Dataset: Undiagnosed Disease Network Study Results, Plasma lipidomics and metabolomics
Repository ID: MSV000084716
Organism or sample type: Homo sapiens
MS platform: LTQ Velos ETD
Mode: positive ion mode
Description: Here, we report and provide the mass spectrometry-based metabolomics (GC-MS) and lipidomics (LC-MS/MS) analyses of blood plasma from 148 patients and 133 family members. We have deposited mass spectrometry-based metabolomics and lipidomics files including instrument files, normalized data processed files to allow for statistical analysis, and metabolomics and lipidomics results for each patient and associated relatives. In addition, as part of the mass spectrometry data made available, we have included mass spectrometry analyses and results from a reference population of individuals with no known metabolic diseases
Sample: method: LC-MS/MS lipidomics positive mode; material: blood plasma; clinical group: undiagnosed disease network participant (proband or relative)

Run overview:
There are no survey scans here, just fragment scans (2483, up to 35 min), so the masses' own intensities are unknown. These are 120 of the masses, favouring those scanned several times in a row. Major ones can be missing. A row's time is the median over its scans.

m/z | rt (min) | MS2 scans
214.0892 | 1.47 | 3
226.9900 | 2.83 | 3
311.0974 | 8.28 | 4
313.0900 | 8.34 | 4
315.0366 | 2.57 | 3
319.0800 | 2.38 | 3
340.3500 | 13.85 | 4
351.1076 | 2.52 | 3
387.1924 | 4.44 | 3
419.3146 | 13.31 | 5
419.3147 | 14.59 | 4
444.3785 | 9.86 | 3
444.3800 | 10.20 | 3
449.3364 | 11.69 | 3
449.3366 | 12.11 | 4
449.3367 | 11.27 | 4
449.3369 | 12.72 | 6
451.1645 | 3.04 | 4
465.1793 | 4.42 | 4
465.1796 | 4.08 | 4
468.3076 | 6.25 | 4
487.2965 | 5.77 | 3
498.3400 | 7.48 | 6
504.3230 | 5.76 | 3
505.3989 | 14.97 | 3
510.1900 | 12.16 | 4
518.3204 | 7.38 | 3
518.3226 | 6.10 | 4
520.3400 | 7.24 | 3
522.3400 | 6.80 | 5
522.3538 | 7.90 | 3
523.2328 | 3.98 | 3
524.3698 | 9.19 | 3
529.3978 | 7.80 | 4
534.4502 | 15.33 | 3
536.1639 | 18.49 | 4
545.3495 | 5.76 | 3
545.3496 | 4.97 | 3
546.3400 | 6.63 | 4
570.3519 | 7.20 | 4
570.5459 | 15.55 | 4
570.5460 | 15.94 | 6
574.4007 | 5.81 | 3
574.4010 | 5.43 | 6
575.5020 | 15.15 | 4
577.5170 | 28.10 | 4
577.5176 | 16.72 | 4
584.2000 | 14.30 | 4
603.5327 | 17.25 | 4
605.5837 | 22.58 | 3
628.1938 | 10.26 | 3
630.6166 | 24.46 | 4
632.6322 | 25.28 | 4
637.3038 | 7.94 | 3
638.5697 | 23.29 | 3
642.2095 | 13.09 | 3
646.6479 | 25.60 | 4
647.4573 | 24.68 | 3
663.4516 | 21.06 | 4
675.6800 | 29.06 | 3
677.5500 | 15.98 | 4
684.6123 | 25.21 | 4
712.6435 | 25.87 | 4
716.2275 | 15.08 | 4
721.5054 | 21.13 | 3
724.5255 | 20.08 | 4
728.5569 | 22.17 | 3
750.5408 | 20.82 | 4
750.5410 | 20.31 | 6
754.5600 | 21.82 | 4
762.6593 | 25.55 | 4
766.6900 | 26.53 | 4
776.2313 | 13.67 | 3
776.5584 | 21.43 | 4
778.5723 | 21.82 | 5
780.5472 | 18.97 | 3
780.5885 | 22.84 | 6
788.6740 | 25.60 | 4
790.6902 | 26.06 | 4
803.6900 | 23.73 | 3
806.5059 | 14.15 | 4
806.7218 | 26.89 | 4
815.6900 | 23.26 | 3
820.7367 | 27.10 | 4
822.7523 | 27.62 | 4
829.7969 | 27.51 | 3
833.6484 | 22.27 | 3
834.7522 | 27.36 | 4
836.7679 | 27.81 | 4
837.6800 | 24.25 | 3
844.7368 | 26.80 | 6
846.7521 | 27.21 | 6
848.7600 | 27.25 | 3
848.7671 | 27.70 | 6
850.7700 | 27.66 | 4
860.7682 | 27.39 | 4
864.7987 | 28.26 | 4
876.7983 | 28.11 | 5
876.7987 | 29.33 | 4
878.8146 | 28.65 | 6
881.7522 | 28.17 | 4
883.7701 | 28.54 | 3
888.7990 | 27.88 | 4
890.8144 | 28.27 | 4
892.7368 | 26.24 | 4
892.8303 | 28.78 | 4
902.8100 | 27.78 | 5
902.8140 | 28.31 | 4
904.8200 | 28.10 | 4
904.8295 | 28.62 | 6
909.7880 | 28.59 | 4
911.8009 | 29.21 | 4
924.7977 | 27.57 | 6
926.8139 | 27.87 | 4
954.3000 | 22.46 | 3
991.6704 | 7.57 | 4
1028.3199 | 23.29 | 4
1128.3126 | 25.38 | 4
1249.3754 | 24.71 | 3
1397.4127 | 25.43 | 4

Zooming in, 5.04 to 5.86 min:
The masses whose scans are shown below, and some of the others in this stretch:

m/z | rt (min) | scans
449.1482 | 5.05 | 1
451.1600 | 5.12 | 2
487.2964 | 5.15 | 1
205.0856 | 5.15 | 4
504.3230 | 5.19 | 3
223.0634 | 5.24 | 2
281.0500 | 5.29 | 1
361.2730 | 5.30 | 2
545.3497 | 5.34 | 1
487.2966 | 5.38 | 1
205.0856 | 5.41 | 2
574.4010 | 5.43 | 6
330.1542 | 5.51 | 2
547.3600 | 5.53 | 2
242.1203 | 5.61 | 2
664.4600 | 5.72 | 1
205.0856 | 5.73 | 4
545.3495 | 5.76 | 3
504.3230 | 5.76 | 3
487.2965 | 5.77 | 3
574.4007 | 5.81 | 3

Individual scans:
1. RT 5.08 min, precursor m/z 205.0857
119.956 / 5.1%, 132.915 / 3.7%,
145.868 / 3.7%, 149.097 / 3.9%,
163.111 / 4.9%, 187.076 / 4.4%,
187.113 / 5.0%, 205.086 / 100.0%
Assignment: Tentative composition C12H13O3+. A better scan would help confirm this.

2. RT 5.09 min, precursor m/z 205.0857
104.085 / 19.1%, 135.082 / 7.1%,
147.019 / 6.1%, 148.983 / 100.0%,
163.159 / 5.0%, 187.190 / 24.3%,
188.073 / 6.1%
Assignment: Tentative composition C12H13O3+. A better scan would help confirm this. Much of the strong signal is not assigned to this ion.

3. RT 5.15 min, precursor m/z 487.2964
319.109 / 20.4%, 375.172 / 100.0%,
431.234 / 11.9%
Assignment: [M+H]+ of C29H43O4P; best candidate, uncertain: CC(C)(C)c1cc2c(c(C(C)(C)C)c1)OP(=O)(O)Oc1c(cc(C(C)(C)C)cc1C(C)(C)C)C2. (p = 0.54).
Peaks:
  319.109: C17H20O4P+
  375.172: C21H28O4P+
  431.234: C25H36O4P+ (C4H8 lost)
Structure candidates for C29H43O4P [M+H]+, most likely first:
  CC(C)(C)c1cc2c(c(C(C)(C)C)c1)OP(=O)(O)Oc1c(cc(C(C)(C)C)cc1C(C)(C)C)C2, p=54%
  CC(C)(C)c1ccc2c(C(C)(C)C)c1Cc1c(C(C)(C)C)ccc(c1C(C)(C)C)OP(=O)(O)O2, p=4%
  COP1(=O)Oc2c(cc(C(C)(C)C)cc2C(C)(C)C)-c2cc(C(C)(C)C)cc(C(C)(C)C)c2O1, p=4%
  CC(C)(C)c1cc2c(c(C(C)(C)C)c1)Cc1c(cc(C(C)(C)C)cc1C(C)(C)C)OP(=O)(O)O2, p=4%
  none of these, p=34%

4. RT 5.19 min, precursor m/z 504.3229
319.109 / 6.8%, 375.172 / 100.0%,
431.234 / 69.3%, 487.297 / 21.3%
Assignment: Elutes with scan 3, and the two masses fit one molecule, C29H43O4P, as [M+H]+ there and [M+NH4]+ here. The ion is then C29H47NO4P+.
Peaks:
  319.109: C17H20O4P+
  375.172: C21H28O4P+
  431.234: C25H36O4P+ (C4H11N lost)
  487.297: C29H44O4P+ (NH3 lost)
Structure candidates for C29H43O4P [M+NH4]+, most likely first:
  CC(C)(C)c1cc2c(c(C(C)(C)C)c1)OP(=O)(O)Oc1c(cc(C(C)(C)C)cc1C(C)(C)C)C2, p=47%
  none of these, p=53%

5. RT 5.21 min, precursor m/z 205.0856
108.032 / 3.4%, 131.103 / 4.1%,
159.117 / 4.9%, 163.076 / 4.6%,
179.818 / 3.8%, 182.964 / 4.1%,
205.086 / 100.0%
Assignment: Tentative composition C12H13O3+. A better scan would help confirm this.

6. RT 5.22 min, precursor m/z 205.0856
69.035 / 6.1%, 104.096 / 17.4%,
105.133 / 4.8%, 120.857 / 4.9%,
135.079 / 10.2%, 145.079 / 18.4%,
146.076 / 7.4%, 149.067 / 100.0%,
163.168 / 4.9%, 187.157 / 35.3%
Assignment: Tentative composition C12H13O3+. A better scan would help confirm this. Much of the strong signal is not assigned to this ion.

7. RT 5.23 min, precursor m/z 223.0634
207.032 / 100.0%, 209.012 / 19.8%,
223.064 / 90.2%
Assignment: Likely siloxane background ion. (p = 0.95)

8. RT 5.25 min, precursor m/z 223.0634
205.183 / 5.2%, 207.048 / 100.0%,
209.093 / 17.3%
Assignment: Likely siloxane background ion. A better scan would help confirm this. (p = 0.93)

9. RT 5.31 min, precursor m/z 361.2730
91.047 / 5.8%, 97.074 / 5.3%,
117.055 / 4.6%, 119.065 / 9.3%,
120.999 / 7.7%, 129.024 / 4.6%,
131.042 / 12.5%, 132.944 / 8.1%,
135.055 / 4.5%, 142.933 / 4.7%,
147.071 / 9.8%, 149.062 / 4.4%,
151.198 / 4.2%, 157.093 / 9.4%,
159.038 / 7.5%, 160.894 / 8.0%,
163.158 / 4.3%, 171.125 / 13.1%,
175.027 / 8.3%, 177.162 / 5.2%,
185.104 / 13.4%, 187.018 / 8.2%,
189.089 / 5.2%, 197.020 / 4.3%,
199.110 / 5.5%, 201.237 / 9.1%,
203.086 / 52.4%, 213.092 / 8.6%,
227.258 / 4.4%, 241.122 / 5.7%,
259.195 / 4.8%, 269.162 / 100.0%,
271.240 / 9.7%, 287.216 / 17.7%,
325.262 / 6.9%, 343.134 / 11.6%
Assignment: Tentative composition C23H37O3+. Much of the strong signal is not assigned to this ion.

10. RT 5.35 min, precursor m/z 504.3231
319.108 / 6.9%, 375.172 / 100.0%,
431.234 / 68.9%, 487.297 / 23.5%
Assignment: Elutes with scan 3, and the two masses fit one molecule, C29H43O4P, as [M+H]+ there and [M+NH4]+ here. The ion is then C29H47NO4P+.
Peaks:
  319.108: C17H20O4P+
  375.172: C21H28O4P+
  431.234: C25H36O4P+ (C4H11N lost)
  487.297: C29H44O4P+ (NH3 lost)
Structure candidates for C29H43O4P [M+NH4]+, most likely first:
  CC(C)(C)c1cc2c(c(C(C)(C)C)c1)OP(=O)(O)Oc1c(cc(C(C)(C)C)cc1C(C)(C)C)C2, p=47%
  none of these, p=53%

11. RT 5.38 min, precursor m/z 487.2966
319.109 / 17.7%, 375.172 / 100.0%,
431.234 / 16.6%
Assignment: [M+H]+ of C29H43O4P; best candidate, uncertain: CC(C)(C)c1cc2c(c(C(C)(C)C)c1)OP(=O)(O)Oc1c(cc(C(C)(C)C)cc1C(C)(C)C)C2. (p = 0.54).
Peaks:
  319.109: C17H20O4P+
  375.172: C21H28O4P+
  431.234: C25H36O4P+ (C4H8 lost)
Structure candidates for C29H43O4P [M+H]+, most likely first:
  CC(C)(C)c1cc2c(c(C(C)(C)C)c1)OP(=O)(O)Oc1c(cc(C(C)(C)C)cc1C(C)(C)C)C2, p=54%
  CC(C)(C)c1ccc2c(C(C)(C)C)c1Cc1c(C(C)(C)C)ccc(c1C(C)(C)C)OP(=O)(O)O2, p=4%
  COP1(=O)Oc2c(cc(C(C)(C)C)cc2C(C)(C)C)-c2cc(C(C)(C)C)cc(C(C)(C)C)c2O1, p=4%
  CC(C)(C)c1cc2c(c(C(C)(C)C)c1)Cc1c(cc(C(C)(C)C)cc1C(C)(C)C)OP(=O)(O)O2, p=4%
  none of these, p=34%

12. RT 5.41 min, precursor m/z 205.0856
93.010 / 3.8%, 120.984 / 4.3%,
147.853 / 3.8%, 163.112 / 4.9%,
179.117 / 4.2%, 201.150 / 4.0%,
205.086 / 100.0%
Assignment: Tentative composition C12H13O3+. A better scan would help confirm this.

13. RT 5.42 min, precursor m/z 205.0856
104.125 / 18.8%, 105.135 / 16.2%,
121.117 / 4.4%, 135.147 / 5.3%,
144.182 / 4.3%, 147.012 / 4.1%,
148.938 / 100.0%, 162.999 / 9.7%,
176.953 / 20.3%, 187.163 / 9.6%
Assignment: Tentative composition C12H13O3+. A better scan would help confirm this. Much of the strong signal is not assigned to this ion.

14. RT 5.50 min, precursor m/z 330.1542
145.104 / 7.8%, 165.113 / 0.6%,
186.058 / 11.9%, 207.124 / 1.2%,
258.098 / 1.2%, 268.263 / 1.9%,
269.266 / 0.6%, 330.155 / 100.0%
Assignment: Tentative formulas, best first: C16H28NO2S2+, score 0.12. Fragments with one fitting formula: 165.113 C8H13N4+.

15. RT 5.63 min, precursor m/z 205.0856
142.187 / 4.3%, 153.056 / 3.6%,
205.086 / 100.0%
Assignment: Tentative composition C12H13O3+. A better scan would help confirm this.

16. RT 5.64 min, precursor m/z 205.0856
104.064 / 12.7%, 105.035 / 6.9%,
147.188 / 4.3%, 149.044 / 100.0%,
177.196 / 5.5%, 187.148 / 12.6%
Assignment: Tentative composition C12H13O3+. A better scan would help confirm this. Much of the strong signal is not assigned to this ion.

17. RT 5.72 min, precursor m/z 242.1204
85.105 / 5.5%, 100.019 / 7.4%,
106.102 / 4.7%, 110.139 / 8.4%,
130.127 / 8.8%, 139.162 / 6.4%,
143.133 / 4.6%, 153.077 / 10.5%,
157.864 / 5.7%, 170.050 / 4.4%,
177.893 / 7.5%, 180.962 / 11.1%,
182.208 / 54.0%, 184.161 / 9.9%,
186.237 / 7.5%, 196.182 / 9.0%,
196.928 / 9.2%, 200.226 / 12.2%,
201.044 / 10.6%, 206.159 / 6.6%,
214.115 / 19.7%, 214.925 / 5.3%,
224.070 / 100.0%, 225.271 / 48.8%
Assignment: Tentative composition C12H20NO2S+. A better scan would help confirm this. Much of the strong signal is not assigned to this ion.

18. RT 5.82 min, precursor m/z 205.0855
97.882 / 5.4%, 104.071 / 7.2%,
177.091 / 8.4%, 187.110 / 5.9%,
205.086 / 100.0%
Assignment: Tentative composition C12H13O3+.

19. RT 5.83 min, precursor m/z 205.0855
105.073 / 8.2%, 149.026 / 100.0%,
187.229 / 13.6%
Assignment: Ion formula C12H13O3+; adduct and structure open. A better scan would help confirm this. Much of the strong signal is not assigned to this ion.

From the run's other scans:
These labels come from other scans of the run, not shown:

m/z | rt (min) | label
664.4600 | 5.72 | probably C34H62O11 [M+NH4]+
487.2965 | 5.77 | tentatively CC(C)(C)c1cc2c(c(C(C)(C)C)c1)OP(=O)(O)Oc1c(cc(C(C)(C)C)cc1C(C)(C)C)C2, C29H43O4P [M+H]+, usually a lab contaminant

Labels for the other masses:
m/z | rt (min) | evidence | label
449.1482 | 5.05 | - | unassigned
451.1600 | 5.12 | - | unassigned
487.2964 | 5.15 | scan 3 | tentatively CC(C)(C)c1cc2c(c(C(C)(C)C)c1)OP(=O)(O)Oc1c(cc(C(C)(C)C)cc1C(C)(C)C)C2, C29H43O4P [M+H]+, usually a lab contaminant
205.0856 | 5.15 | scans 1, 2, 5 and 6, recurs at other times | tentatively C12H13O3+ (perhaps background, or a peak's tail)
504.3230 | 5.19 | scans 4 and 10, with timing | probably [M+NH4]+ of the molecule that gives 487.2964 (C29H43O4P), usually a lab contaminant
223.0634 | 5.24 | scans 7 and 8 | probably a siloxane background ion
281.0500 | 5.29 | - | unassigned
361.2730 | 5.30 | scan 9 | tentatively C23H37O3+ (the spectrum may be mixed)
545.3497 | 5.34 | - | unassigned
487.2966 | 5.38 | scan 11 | tentatively CC(C)(C)c1cc2c(c(C(C)(C)C)c1)OP(=O)(O)Oc1c(cc(C(C)(C)C)cc1C(C)(C)C)C2, C29H43O4P [M+H]+, usually a lab contaminant
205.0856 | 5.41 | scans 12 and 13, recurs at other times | tentatively C12H13O3+ (perhaps background, or a peak's tail)
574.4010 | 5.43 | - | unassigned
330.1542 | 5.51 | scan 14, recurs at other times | unassigned (perhaps background, or a peak's tail)
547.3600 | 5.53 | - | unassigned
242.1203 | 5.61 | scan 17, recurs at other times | tentatively C12H20NO2S+ (the spectrum may be mixed) (perhaps background, or a peak's tail)
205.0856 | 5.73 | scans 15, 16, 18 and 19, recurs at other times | tentatively C12H13O3+ (perhaps background, or a peak's tail)
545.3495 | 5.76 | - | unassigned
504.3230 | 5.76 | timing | probably [M+NH4]+ of the molecule that gives 487.2965 (C29H43O4P), usually a lab contaminant
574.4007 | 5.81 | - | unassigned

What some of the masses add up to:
- At 5.15 min, 2 masses probably come from one molecule, tentatively CC(C)(C)c1cc2c(c(C(C)(C)C)c1)OP(=O)(O)Oc1c(cc(C(C)(C)C)cc1C(C)(C)C)C2 (C29H43O4P), usually a lab contaminant: 487.2964 [M+H]+ and 504.3230 [M+NH4]+.
- At 5.77 min, 2 masses probably come from one molecule, tentatively CC(C)(C)c1cc2c(c(C(C)(C)C)c1)OP(=O)(O)Oc1c(cc(C(C)(C)C)cc1C(C)(C)C)C2 (C29H43O4P), usually a lab contaminant: 487.2965 [M+H]+ and 504.3230 [M+NH4]+.